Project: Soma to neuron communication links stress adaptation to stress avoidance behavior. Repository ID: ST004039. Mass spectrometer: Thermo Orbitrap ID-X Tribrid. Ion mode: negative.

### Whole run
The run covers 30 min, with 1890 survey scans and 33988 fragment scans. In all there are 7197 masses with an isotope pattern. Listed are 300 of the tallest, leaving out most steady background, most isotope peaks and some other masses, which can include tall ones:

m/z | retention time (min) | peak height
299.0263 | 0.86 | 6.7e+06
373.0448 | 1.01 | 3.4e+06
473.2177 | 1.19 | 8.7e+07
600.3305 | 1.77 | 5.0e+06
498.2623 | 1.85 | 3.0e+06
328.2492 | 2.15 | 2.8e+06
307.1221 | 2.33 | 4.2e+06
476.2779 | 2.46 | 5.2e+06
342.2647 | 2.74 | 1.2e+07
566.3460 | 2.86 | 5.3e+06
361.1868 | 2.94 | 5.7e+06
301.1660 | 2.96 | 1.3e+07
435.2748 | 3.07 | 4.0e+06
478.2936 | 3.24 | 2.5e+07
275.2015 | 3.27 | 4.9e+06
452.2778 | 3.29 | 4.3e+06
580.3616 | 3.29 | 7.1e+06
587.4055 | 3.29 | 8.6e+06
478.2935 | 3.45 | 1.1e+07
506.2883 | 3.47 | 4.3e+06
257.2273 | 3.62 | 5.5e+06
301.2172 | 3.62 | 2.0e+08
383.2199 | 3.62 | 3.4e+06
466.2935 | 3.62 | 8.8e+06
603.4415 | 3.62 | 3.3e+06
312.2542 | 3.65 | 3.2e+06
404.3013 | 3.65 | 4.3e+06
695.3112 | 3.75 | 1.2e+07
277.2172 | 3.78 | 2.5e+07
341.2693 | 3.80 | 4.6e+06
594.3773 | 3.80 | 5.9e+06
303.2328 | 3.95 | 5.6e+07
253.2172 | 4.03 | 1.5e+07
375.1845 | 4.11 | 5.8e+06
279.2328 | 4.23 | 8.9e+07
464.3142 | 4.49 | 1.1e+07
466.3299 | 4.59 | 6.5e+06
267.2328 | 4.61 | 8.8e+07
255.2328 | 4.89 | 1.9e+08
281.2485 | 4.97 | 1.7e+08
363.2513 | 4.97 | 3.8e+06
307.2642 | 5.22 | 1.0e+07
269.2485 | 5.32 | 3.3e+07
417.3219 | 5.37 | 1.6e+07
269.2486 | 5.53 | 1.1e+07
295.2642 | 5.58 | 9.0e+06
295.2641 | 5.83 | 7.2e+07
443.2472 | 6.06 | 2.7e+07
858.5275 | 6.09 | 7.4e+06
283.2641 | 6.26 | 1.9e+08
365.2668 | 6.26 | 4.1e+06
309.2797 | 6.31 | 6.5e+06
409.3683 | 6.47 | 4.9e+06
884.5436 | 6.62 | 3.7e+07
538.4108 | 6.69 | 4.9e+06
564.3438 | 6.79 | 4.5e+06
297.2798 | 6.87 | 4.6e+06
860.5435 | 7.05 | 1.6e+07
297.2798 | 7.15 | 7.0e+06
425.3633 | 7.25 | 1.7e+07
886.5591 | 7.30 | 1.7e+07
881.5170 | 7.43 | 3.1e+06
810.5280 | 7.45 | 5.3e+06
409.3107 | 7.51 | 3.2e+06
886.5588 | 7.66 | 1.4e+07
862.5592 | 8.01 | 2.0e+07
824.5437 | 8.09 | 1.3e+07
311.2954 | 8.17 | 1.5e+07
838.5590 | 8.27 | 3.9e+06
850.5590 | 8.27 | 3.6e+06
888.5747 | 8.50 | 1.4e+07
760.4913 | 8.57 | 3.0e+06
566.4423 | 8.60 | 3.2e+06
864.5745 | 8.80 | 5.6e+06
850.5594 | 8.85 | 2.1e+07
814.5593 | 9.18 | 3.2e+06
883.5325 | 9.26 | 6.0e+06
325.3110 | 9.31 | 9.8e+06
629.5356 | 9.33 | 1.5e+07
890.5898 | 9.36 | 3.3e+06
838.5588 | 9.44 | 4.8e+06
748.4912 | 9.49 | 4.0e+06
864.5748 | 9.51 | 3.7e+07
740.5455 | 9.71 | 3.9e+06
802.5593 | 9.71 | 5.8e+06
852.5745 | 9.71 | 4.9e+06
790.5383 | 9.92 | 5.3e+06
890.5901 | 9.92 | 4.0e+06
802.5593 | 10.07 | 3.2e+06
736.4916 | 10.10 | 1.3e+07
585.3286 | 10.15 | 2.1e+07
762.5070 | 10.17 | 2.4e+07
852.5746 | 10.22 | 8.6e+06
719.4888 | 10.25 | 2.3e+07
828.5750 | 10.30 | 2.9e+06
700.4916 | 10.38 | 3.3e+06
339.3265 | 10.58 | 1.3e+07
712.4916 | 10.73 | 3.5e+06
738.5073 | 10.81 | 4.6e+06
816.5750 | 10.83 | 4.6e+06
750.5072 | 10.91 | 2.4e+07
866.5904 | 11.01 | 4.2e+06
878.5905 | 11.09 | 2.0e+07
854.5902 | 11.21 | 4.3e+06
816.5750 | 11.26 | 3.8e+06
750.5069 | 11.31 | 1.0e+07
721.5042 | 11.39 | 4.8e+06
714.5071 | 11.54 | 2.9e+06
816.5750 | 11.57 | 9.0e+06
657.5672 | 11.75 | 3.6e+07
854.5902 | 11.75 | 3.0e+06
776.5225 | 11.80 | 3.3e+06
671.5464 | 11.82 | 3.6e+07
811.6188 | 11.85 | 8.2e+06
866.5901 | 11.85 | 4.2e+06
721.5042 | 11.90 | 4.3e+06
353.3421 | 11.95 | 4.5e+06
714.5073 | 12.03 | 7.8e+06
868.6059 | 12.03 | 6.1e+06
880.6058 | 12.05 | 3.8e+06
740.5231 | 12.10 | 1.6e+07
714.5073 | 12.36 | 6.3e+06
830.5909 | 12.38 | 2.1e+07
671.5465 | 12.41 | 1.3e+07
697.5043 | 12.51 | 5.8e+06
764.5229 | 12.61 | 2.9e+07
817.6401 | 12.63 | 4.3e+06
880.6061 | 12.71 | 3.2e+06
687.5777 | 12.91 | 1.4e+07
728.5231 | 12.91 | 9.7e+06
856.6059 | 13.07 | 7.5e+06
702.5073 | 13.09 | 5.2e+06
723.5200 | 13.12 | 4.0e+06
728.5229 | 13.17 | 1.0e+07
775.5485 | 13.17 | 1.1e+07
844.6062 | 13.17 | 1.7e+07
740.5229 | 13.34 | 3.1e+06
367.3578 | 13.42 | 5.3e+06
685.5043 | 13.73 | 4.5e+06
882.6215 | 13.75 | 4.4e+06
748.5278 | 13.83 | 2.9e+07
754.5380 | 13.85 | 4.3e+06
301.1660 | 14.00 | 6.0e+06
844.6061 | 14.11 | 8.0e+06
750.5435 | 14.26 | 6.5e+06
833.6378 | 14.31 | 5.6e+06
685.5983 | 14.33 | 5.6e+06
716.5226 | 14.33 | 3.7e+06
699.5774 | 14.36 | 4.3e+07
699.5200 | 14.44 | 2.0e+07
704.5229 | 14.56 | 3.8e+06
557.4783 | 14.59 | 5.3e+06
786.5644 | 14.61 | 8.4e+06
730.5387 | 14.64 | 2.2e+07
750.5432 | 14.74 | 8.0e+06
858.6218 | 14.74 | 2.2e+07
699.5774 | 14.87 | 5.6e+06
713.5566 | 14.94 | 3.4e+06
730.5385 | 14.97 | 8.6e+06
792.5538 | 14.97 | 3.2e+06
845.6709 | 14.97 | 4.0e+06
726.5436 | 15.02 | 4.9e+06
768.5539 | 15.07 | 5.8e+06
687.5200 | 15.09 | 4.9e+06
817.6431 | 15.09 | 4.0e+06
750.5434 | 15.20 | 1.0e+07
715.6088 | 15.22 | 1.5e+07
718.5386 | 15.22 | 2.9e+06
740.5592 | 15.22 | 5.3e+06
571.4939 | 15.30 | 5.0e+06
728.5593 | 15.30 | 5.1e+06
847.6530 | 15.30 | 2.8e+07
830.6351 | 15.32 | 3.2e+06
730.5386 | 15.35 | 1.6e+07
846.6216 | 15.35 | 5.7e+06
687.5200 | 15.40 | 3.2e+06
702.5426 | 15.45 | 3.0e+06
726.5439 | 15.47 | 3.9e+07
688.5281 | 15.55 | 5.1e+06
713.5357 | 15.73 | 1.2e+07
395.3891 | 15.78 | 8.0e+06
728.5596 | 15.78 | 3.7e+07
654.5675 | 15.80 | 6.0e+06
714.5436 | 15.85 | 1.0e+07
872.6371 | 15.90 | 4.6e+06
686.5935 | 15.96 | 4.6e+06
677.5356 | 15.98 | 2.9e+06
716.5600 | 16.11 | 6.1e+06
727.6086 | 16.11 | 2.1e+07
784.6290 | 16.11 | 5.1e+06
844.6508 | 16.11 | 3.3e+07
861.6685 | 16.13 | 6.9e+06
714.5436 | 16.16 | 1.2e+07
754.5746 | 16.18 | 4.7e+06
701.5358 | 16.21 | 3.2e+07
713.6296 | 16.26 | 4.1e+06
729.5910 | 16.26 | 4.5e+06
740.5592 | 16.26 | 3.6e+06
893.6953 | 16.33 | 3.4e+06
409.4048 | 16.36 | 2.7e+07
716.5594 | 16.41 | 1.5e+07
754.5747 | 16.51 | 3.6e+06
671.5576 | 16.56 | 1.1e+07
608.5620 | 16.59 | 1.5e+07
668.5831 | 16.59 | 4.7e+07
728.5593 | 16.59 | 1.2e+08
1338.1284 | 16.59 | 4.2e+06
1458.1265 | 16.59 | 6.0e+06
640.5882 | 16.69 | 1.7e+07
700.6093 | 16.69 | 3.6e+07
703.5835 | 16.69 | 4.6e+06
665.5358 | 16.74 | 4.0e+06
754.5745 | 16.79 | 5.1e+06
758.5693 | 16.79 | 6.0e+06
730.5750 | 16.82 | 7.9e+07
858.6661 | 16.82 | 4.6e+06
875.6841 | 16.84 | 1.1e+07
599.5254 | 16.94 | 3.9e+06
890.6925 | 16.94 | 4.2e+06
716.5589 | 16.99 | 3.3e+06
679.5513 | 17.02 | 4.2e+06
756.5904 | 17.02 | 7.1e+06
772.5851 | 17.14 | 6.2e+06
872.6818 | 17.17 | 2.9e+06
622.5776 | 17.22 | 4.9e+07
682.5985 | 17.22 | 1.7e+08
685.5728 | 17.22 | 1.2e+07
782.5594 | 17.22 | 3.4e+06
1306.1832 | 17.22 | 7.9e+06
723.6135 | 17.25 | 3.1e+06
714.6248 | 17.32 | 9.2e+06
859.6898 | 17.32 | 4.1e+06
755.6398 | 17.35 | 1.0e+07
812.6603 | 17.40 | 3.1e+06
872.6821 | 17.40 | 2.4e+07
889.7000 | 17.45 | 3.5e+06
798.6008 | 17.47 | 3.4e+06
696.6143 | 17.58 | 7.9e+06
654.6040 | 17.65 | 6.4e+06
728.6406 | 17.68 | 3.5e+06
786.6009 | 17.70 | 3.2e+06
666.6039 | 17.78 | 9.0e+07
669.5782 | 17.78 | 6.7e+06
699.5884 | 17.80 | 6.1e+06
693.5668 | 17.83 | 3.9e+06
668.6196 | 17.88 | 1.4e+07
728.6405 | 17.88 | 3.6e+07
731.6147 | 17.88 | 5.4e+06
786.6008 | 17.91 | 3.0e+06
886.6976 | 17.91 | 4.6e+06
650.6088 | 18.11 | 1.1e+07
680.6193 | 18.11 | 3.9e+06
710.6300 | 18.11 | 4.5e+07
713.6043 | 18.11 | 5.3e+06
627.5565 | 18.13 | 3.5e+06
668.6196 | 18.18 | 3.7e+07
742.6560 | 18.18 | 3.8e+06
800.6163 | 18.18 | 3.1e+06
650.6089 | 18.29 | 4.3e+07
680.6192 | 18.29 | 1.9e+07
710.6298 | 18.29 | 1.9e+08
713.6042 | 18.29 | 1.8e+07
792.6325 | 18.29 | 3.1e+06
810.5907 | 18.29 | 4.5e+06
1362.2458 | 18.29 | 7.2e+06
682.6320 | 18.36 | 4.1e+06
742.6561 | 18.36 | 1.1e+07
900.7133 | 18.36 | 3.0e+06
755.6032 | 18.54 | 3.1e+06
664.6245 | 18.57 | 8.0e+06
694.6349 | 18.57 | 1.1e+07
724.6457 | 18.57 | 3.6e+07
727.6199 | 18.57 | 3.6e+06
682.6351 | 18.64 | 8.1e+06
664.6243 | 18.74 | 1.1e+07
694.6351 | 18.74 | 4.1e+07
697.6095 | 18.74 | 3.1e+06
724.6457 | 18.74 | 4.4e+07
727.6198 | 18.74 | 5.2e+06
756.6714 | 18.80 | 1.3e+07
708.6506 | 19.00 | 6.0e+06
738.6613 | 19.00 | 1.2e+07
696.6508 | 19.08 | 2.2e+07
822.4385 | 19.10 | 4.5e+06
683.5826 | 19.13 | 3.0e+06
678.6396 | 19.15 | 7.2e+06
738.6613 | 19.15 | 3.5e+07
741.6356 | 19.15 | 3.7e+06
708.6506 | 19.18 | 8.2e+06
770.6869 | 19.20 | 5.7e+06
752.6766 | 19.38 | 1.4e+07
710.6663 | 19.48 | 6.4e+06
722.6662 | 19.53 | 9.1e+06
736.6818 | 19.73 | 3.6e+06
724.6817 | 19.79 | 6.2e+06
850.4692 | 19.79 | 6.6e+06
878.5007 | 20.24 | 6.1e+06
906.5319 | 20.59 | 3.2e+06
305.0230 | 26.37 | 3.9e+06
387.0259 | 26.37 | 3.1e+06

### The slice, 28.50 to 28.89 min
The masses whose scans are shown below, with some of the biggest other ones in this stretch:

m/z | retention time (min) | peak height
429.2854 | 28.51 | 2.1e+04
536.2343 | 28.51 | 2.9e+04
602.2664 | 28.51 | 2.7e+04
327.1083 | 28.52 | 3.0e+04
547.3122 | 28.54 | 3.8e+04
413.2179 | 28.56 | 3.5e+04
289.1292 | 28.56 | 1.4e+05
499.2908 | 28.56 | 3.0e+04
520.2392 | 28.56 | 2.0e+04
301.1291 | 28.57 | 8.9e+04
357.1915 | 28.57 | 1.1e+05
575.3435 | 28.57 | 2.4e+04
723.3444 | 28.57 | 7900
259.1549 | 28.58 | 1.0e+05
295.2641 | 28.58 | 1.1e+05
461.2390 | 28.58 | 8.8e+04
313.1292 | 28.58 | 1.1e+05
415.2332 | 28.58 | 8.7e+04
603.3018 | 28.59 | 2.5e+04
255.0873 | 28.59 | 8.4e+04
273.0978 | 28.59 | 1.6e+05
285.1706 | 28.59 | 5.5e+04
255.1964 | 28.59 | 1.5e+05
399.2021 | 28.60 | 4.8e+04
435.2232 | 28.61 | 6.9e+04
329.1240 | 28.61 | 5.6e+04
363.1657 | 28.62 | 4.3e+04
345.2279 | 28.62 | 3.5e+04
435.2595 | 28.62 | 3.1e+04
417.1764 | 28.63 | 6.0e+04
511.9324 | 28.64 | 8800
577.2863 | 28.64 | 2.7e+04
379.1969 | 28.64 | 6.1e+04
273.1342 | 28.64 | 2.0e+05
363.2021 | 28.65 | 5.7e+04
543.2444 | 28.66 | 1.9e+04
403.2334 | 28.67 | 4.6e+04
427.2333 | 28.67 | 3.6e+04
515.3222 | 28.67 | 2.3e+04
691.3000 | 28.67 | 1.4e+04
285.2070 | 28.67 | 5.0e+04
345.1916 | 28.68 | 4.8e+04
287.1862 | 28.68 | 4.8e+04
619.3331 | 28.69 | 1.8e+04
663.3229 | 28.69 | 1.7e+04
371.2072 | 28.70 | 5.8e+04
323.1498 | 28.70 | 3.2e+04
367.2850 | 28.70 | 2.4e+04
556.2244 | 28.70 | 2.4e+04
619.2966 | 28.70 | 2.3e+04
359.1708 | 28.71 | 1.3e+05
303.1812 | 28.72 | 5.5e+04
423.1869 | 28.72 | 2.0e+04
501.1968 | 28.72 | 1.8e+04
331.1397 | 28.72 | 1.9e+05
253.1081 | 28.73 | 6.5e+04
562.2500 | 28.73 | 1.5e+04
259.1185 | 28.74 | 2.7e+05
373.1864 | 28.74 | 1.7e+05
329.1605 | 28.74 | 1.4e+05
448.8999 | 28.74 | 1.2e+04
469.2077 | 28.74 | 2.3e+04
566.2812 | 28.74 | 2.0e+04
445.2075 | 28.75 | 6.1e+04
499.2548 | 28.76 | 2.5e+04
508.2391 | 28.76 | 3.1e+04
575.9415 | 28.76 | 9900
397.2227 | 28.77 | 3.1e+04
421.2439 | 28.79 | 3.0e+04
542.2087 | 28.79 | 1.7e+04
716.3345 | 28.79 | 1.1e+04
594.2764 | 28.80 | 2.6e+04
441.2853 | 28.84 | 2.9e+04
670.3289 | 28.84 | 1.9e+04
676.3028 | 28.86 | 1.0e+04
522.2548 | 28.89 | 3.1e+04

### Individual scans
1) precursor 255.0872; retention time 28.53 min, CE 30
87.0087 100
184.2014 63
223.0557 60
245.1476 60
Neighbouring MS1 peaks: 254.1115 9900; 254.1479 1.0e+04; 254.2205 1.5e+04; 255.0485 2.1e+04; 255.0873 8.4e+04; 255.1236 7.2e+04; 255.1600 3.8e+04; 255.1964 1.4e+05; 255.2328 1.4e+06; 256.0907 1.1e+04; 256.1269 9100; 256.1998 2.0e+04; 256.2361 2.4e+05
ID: Best ion formula, uncertain: C12H15O6-. The spectrum may be mixed.

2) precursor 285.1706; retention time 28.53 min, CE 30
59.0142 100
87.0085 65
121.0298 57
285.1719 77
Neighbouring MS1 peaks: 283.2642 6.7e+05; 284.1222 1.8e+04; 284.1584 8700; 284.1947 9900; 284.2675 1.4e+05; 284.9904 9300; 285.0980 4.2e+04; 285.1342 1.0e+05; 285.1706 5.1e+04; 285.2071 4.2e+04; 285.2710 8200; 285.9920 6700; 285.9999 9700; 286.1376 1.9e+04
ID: Best ion formula, uncertain: C15H25O5-. The spectrum may be mixed.
Assigned peaks: 59.0142 C2H3O2-; 87.0085 C3H3O3-; 121.0298 C7H5O2-; 285.1719 C15H25O5- (precursor)

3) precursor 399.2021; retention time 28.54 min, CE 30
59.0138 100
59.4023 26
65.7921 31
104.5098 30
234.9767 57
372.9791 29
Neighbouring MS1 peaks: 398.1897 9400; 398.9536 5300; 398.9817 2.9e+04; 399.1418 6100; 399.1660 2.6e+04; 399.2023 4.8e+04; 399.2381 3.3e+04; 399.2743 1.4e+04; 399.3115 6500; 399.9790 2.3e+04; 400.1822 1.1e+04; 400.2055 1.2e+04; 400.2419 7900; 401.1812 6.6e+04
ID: Best ion formula, uncertain: C20H31O8-. Much of the strong signal is not assigned to this ion. The spectrum may be mixed.

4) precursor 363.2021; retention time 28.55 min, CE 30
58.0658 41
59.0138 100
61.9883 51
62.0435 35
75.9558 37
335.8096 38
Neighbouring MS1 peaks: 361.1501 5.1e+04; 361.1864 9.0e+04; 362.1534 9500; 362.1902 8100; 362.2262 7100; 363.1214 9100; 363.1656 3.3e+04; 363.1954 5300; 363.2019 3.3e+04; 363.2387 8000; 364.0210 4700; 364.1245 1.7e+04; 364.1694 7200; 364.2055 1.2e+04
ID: Best ion formula, uncertain: C17H31O8-. A better scan would help confirm this. Much of the strong signal is not assigned to this ion. The spectrum may be mixed.

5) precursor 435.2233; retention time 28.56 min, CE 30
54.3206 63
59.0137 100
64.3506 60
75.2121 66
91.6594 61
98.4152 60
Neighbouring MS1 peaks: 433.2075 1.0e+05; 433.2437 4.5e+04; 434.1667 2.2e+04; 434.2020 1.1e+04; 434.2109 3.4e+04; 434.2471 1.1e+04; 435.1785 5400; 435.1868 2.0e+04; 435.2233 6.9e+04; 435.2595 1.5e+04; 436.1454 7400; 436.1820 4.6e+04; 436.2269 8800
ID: Composition C20H35O10-; not identified further. A better scan would help confirm this. Much of the strong signal is not assigned to this ion.

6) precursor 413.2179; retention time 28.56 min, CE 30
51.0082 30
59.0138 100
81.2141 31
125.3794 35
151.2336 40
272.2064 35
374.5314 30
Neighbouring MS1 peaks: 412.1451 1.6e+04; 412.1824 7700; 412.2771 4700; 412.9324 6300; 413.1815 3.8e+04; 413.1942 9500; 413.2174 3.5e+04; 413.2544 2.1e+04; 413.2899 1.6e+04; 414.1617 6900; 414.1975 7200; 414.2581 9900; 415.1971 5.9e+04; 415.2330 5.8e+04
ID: Best ion formula, uncertain: C21H33O8-. Much of the strong signal is not assigned to this ion. The spectrum may be mixed.

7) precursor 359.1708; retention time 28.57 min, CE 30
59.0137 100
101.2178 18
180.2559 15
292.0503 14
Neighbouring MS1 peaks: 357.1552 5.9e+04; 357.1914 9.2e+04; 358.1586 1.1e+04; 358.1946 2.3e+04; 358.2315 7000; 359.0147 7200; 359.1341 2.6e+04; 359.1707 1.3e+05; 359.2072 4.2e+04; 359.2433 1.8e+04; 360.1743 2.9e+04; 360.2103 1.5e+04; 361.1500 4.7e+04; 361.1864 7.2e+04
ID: Composition C17H27O8-; not identified further. A better scan would help confirm this.
Assigned peaks: 59.0137 C2H3O2-

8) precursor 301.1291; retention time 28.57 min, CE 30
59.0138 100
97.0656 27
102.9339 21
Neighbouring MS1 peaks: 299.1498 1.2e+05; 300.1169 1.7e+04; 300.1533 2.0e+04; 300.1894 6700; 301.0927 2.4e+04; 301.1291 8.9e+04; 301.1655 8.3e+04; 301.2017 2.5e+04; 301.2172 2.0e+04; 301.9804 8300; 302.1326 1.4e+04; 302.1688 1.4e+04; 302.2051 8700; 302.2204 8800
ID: Best ion formula, uncertain: C14H21O7-. The spectrum may be mixed.
Assigned peaks: 59.0138 C2H3O2-; 97.0656 C6H9O-

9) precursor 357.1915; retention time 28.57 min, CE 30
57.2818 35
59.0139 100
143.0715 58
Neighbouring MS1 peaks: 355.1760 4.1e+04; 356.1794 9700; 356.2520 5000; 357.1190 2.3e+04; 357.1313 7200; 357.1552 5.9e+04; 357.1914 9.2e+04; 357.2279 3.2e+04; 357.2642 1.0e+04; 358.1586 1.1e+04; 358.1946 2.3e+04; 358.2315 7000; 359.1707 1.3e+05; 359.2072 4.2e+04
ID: Best ion formula, uncertain: C18H29O7-. The spectrum may be mixed.
Assigned peaks: 59.0139 C2H3O2-; 143.0715 C7H11O3-

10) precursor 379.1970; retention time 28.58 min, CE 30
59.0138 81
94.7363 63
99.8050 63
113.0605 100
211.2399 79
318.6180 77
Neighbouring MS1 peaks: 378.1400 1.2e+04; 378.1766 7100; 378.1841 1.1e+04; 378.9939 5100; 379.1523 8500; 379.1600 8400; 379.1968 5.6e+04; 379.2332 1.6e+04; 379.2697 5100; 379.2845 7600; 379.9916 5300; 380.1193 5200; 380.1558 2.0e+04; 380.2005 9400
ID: Composition C17H31O9-; not identified further. Much of the strong signal is not assigned to this ion.

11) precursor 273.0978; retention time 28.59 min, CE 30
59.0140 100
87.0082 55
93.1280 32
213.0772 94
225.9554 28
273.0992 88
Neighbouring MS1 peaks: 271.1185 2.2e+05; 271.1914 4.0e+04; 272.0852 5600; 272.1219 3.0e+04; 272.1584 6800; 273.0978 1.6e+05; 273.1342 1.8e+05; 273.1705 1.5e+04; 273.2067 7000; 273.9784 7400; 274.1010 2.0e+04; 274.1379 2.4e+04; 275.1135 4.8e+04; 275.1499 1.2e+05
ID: Composition C12H17O7-; not identified further.
Assigned peaks: 59.0140 C2H3O2-; 87.0082 C3H3O3-; 213.0772 C10H13O5- (loss of C2H4O2); 273.0992 C12H17O7- (precursor)

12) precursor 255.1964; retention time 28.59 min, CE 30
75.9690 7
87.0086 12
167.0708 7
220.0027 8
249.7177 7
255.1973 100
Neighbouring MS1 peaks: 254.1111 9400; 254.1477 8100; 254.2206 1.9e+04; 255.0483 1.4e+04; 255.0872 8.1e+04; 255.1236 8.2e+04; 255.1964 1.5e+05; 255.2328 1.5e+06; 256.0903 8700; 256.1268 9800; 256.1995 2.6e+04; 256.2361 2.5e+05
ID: Best ion formula, uncertain: C15H27O3-. The spectrum may be mixed.

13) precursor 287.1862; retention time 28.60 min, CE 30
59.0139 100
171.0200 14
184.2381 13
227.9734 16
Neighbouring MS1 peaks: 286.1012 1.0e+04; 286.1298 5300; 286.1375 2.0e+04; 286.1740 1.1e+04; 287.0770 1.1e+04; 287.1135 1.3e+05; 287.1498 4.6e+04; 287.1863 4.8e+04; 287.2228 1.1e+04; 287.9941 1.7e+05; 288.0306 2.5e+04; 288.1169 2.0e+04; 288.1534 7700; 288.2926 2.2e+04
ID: Likely formula C15H28O5 ([M-H]-, ion C15H27O5-). The spectrum may be mixed.
Assigned peaks: 59.0139 C2H3O2-

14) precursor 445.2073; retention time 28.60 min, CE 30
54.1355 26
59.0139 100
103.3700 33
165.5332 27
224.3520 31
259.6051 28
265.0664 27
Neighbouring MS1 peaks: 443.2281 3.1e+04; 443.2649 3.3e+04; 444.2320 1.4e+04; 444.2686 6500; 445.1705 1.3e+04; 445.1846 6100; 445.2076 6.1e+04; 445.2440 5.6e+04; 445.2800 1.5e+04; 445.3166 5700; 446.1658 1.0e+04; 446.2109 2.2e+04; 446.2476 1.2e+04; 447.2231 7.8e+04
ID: Best ion formula, uncertain: C21H33O10-. Another ion of the same compound would help confirm this. Much of the strong signal is not assigned to this ion. The spectrum may be mixed.

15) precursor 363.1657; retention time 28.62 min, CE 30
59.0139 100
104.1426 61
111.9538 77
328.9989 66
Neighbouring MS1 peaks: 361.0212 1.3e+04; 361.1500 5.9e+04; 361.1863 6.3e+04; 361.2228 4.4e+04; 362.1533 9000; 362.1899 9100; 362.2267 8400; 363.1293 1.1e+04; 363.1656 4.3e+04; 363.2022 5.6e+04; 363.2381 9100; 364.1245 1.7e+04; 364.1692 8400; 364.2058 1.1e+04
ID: Composition C16H27O9-; not identified further. A better scan would help confirm this. Much of the strong signal is not assigned to this ion. The spectrum may be mixed.

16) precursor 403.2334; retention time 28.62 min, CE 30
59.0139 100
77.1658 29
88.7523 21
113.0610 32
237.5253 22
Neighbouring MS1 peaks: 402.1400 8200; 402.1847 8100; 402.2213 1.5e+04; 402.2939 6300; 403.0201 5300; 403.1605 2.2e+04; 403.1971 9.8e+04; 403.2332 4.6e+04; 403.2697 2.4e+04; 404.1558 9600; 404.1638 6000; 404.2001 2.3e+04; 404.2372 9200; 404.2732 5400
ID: Composition C20H35O8-; not identified further. The spectrum may be mixed.
Assigned peaks: 59.0139 C2H3O2-; 113.0610 C6H9O2-

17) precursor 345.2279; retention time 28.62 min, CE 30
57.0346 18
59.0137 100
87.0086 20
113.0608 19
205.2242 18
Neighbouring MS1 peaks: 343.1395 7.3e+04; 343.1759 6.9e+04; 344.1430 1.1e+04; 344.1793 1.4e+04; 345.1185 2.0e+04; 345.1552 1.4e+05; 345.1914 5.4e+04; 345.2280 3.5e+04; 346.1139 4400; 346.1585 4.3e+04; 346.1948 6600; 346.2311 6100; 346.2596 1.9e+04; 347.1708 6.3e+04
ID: Best ion formula, uncertain: C18H33O6-. The spectrum may be mixed.
Assigned peaks: 57.0346 C3H5O-; 59.0137 C2H3O2-; 87.0086 C3H3O3-; 113.0608 C6H9O2-

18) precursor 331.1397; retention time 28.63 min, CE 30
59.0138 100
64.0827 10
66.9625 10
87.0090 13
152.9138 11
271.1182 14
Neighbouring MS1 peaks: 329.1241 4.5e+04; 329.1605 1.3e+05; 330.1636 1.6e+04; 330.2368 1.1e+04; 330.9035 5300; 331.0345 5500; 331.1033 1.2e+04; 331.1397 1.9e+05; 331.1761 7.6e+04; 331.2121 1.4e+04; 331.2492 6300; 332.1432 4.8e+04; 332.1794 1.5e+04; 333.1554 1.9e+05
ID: Composition C15H23O8-; not identified further.
Assigned peaks: 59.0138 C2H3O2-; 87.0090 C3H3O3-; 271.1182 C13H19O6- (loss of C2H4O2)

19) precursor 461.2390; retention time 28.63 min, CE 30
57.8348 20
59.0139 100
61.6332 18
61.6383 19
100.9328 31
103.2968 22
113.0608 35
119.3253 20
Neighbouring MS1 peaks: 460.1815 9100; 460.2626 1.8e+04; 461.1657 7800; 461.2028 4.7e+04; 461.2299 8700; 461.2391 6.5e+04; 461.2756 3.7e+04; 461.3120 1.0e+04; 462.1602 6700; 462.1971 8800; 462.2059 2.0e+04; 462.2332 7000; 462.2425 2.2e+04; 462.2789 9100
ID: Best ion formula, uncertain: C22H37O10-. The spectrum may be mixed.
Assigned peaks: 59.0139 C2H3O2-; 113.0608 C6H9O2-

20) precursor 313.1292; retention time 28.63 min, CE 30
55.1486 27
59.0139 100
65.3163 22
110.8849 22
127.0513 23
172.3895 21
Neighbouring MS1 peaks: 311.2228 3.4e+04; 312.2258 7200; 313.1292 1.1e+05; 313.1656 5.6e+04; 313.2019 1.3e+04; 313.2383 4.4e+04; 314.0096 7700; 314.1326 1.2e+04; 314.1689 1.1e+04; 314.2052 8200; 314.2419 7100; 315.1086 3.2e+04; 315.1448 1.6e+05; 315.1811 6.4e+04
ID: Best ion formula, uncertain: C15H21O7-. A better scan would help confirm this. Much of the strong signal is not assigned to this ion. The spectrum may be mixed.

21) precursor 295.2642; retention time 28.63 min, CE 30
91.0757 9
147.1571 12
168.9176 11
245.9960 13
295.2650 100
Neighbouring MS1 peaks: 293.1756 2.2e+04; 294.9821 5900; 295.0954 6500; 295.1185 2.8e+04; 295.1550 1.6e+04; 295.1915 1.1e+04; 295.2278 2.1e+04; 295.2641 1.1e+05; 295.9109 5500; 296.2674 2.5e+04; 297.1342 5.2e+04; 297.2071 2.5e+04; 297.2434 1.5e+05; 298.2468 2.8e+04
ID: Composition C19H35O2-; not identified further. A better scan would help confirm this.

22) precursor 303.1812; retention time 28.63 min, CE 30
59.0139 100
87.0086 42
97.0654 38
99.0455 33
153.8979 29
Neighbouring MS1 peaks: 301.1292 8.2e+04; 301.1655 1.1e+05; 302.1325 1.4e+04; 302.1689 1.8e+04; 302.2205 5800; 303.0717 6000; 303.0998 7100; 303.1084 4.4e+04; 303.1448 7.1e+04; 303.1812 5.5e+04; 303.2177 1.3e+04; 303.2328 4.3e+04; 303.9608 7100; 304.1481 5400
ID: Composition C15H27O6-; not identified further.
Assigned peaks: 59.0139 C2H3O2-; 87.0086 C3H3O3-; 97.0654 C6H9O-; 99.0455 C5H7O2-

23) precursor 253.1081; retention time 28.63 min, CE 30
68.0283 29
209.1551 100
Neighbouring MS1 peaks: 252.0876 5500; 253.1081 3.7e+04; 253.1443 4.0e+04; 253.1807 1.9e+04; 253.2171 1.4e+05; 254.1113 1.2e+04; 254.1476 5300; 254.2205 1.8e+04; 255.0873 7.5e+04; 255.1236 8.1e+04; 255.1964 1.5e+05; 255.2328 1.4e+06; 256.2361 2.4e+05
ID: Best ion formula, uncertain: C13H17O5-. A better scan would help confirm this. The spectrum may be mixed.

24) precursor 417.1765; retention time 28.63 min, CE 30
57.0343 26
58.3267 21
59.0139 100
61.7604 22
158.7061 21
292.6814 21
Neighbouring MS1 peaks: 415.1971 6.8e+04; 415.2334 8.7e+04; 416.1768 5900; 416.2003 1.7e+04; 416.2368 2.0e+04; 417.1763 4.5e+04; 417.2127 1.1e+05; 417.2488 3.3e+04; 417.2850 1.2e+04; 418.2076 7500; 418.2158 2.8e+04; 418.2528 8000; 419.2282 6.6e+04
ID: Composition C19H29O10-; not identified further. The spectrum may be mixed.
Assigned peaks: 57.0343 C3H5O-; 59.0139 C2H3O2-

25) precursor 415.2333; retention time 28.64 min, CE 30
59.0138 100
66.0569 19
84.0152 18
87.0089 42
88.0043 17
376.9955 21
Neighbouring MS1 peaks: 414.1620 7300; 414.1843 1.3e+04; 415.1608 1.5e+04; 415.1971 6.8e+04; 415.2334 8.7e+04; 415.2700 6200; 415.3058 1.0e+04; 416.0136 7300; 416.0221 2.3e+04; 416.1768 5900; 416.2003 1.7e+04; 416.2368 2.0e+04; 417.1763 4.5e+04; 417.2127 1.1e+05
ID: Best ion formula, uncertain: C21H35O8-. The spectrum may be mixed.
Assigned peaks: 59.0138 C2H3O2-; 87.0089 C3H3O3-

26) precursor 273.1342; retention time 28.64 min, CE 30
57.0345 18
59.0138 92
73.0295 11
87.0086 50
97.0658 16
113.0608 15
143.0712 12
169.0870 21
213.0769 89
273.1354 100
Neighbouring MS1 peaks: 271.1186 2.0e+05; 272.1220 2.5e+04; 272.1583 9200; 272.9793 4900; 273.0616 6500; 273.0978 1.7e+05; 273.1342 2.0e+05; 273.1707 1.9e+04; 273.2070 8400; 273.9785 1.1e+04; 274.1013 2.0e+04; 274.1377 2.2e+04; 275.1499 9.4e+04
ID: Composition C13H21O6-; not identified further.
Assigned peaks: 57.0345 C3H5O-; 59.0138 C2H3O2-; 73.0295 C3H5O2-; 87.0086 C3H3O3-; 97.0658 C6H9O-; 113.0608 C6H9O2-; 143.0712 C7H11O3-; 169.0870 C9H13O3-; 213.0769 C10H13O5- (loss of C3H8O); 273.1354 C13H21O6- (precursor)

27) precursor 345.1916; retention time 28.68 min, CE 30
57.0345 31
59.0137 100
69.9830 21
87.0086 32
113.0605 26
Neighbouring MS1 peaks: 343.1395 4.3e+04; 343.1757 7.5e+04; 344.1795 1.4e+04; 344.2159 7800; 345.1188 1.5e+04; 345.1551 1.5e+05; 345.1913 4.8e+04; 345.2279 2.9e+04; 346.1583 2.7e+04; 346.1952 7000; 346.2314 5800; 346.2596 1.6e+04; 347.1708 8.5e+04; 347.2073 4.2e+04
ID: Composition C17H29O7-; not identified further.
Assigned peaks: 57.0345 C3H5O-; 59.0137 C2H3O2-; 87.0086 C3H3O3-; 113.0605 C6H9O2-

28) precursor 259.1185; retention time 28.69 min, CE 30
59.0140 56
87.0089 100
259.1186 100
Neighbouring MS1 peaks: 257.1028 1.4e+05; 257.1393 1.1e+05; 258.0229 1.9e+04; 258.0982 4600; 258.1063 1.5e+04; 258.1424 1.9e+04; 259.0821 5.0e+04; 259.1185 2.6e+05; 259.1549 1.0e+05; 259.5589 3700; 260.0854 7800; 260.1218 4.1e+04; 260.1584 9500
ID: Composition C12H19O6-; not identified further.
Assigned peaks: 59.0140 C2H3O2-; 87.0089 C3H3O3-; 259.1186 C12H19O6- (precursor)

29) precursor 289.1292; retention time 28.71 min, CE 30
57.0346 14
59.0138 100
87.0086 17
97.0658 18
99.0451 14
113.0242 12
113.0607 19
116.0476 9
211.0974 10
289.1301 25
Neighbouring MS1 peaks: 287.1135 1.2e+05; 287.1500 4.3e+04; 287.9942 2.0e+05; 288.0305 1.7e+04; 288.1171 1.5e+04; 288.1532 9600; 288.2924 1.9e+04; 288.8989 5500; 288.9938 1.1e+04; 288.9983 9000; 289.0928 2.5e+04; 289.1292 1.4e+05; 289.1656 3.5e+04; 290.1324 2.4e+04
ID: Composition C13H21O7-; not identified further.
Assigned peaks: 57.0346 C3H5O-; 59.0138 C2H3O2-; 87.0086 C3H3O3-; 97.0658 C6H9O-; 99.0451 C5H7O2-; 113.0242 C5H5O3-; 113.0607 C6H9O2-; 211.0974 C11H15O4- (loss of C2H6O3); 289.1301 C13H21O7- (precursor)

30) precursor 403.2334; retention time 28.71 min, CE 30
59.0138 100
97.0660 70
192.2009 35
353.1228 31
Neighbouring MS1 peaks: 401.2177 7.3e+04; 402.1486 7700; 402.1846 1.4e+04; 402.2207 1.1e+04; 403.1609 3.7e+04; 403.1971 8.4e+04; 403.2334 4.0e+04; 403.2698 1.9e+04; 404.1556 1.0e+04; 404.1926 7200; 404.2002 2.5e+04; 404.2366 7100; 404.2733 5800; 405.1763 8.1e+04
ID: Composition C20H35O8-; not identified further.
Assigned peaks: 59.0138 C2H3O2-; 97.0660 C6H9O-

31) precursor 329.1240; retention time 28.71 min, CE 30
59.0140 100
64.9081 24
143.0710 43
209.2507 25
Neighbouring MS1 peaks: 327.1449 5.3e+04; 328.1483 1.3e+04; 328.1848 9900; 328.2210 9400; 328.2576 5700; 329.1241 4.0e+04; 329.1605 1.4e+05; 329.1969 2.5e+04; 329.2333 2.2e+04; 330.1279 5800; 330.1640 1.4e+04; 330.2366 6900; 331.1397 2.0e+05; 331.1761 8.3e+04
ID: Composition C15H21O8-; not identified further.
Assigned peaks: 59.0140 C2H3O2-; 143.0710 C7H11O3-

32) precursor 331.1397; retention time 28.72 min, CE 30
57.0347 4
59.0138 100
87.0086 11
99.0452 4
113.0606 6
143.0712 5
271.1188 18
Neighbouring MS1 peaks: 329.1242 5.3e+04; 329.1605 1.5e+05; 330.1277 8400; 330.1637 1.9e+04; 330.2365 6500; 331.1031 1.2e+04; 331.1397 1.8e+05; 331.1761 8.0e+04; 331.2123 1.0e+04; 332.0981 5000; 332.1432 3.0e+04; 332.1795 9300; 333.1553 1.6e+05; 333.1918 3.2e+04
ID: Composition C15H23O8-; not identified further.
Assigned peaks: 57.0347 C3H5O-; 59.0138 C2H3O2-; 87.0086 C3H3O3-; 99.0452 C5H7O2-; 113.0606 C6H9O2-; 143.0712 C7H11O3-; 271.1188 C13H19O6- (loss of C2H4O2)

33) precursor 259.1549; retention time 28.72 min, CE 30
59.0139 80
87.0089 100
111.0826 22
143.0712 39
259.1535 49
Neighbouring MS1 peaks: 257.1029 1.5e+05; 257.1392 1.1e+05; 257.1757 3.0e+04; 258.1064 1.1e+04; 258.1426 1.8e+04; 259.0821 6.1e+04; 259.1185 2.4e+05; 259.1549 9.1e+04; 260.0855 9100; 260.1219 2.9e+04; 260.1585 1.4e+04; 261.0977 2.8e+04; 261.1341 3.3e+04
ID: Composition C13H23O5-; not identified further.
Assigned peaks: 59.0139 C2H3O2-; 87.0089 C3H3O3-; 143.0712 C7H11O3-; 259.1535 C13H23O5- (precursor)

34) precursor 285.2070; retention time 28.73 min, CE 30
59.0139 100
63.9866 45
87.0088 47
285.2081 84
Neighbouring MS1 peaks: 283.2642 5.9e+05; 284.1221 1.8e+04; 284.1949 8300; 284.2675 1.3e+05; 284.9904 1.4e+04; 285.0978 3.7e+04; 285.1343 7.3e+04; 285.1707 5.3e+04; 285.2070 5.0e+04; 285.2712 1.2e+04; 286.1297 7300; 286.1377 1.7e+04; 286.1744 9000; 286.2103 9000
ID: Composition C16H29O4-; not identified further.
Assigned peaks: 59.0139 C2H3O2-; 87.0088 C3H3O3-; 285.2081 C16H29O4- (precursor)

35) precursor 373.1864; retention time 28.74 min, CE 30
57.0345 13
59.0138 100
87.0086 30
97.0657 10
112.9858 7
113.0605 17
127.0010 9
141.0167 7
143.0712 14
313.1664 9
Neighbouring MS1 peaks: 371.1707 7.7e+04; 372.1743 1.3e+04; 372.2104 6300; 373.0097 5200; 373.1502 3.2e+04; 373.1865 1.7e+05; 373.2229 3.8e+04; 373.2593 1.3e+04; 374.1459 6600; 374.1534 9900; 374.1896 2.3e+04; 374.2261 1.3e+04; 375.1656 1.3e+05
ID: Composition C18H29O8-; not identified further.
Assigned peaks: 57.0345 C3H5O-; 59.0138 C2H3O2-; 87.0086 C3H3O3-; 97.0657 C6H9O-; 113.0605 C6H9O2-; 143.0712 C7H11O3-; 313.1664 C16H25O6- (loss of C2H4O2)

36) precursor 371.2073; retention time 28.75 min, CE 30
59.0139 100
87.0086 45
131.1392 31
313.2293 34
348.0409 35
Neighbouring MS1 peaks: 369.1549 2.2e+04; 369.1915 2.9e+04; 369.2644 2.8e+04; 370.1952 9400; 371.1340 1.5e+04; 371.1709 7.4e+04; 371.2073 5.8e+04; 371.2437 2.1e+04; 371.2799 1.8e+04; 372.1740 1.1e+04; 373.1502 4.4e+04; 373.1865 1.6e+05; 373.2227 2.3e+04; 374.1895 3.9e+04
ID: Composition C19H31O7-; not identified further.
Assigned peaks: 59.0139 C2H3O2-; 87.0086 C3H3O3-

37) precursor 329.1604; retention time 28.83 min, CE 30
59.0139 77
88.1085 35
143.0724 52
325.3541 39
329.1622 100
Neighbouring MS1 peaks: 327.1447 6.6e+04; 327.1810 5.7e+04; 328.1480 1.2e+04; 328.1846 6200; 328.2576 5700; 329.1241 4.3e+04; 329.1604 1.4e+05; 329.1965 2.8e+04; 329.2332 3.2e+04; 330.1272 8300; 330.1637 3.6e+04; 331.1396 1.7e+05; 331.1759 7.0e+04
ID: Best ion formula, uncertain: C16H25O7-. A better scan would help confirm this.

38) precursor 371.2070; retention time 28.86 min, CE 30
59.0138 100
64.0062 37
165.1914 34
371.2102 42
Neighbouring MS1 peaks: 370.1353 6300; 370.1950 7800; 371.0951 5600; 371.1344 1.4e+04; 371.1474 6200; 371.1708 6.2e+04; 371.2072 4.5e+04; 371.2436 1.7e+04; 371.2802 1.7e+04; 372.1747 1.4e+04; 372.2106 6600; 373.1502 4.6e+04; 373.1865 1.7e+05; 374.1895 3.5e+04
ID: Best ion formula, uncertain: C19H31O7-. The spectrum may be mixed.
Assigned peaks: 59.0138 C2H3O2-; 371.2102 C19H31O7- (precursor)

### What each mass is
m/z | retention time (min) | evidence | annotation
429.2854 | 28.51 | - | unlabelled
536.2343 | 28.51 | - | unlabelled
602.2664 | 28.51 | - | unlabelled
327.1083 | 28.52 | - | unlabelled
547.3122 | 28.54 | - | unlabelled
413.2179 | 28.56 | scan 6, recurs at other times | tentatively C21H33O8- (the spectrum may be mixed) (perhaps background, or a peak's tail)
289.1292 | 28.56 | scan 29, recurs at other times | C13H21O7- (perhaps background, or a peak's tail)
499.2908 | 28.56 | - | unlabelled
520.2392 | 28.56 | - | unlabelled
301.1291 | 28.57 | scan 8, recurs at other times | tentatively C14H21O7- (the spectrum may be mixed) (perhaps background, or a peak's tail)
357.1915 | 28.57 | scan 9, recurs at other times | tentatively C18H29O7- (the spectrum may be mixed) (perhaps background, or a peak's tail)
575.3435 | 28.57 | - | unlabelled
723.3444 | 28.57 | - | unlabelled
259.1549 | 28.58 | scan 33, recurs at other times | C13H23O5- (perhaps background, or a peak's tail)
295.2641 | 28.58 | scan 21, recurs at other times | probably C19H35O2- (perhaps background, or a peak's tail)
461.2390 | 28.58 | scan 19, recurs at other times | tentatively C22H37O10- (the spectrum may be mixed) (perhaps background, or a peak's tail)
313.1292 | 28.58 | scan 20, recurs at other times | tentatively C15H21O7- (the spectrum may be mixed) (perhaps background, or a peak's tail)
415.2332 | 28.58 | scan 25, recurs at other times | tentatively C21H35O8- (the spectrum may be mixed) (perhaps background, or a peak's tail)
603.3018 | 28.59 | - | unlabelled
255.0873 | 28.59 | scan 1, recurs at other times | tentatively C12H15O6- (the spectrum may be mixed) (perhaps background, or a peak's tail)
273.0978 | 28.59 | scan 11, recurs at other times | C12H17O7- (perhaps background, or a peak's tail)
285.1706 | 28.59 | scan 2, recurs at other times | tentatively C15H25O5- (the spectrum may be mixed) (perhaps background, or a peak's tail)
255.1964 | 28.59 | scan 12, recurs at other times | tentatively C15H27O3- (the spectrum may be mixed) (perhaps background, or a peak's tail)
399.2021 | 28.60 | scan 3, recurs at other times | tentatively C20H31O8- (the spectrum may be mixed) (perhaps background, or a peak's tail)
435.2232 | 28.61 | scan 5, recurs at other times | probably C20H35O10- (the spectrum may be mixed) (perhaps background, or a peak's tail)
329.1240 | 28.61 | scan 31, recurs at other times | C15H21O8- (perhaps background, or a peak's tail)
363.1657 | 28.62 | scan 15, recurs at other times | probably C16H27O9- (the spectrum may be mixed) (perhaps background, or a peak's tail)
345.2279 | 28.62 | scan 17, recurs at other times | tentatively C18H33O6- (the spectrum may be mixed) (perhaps background, or a peak's tail)
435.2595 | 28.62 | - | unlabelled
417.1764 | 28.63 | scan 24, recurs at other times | C19H29O10- (the spectrum may be mixed) (perhaps background, or a peak's tail)
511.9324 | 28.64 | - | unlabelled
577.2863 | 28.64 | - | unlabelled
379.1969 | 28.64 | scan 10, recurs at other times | probably C17H31O9- (the spectrum may be mixed) (perhaps background, or a peak's tail)
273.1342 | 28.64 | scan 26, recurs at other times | C13H21O6- (perhaps background, or a peak's tail)
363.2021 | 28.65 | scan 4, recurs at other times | tentatively C17H31O8- (the spectrum may be mixed) (perhaps background, or a peak's tail)
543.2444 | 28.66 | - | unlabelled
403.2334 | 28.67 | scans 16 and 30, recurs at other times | C20H35O8- (the spectrum may be mixed) (perhaps background, or a peak's tail)
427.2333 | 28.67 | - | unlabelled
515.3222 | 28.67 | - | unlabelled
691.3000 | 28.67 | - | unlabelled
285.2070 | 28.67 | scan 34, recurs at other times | C16H29O4- (perhaps background, or a peak's tail)
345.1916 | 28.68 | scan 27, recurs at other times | C17H29O7- (perhaps background, or a peak's tail)
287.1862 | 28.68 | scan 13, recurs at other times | probably C15H28O5 [M-H]- (the spectrum may be mixed) (perhaps background, or a peak's tail)
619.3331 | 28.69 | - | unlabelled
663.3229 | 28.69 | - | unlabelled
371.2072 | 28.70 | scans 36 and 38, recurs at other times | C19H31O7- (perhaps background, or a peak's tail)
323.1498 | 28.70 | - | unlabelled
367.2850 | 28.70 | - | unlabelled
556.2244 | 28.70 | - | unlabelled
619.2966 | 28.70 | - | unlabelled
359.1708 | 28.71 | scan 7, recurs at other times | probably C17H27O8- (perhaps background, or a peak's tail)
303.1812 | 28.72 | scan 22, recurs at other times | C15H27O6- (perhaps background, or a peak's tail)
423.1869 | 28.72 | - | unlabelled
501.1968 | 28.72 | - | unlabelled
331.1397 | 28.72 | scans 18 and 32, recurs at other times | C15H23O8- (perhaps background, or a peak's tail)
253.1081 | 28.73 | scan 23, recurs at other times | tentatively C13H17O5- (the spectrum may be mixed) (perhaps background, or a peak's tail)
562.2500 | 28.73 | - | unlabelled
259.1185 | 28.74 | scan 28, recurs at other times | C12H19O6- (perhaps background, or a peak's tail)
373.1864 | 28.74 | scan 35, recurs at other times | C18H29O8- (perhaps background, or a peak's tail)
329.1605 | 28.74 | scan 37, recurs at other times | tentatively C16H25O7- (perhaps background, or a peak's tail)
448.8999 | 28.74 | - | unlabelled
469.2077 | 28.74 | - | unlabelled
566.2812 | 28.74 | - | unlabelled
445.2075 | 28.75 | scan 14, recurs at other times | tentatively C21H33O10- (the spectrum may be mixed) (perhaps background, or a peak's tail)
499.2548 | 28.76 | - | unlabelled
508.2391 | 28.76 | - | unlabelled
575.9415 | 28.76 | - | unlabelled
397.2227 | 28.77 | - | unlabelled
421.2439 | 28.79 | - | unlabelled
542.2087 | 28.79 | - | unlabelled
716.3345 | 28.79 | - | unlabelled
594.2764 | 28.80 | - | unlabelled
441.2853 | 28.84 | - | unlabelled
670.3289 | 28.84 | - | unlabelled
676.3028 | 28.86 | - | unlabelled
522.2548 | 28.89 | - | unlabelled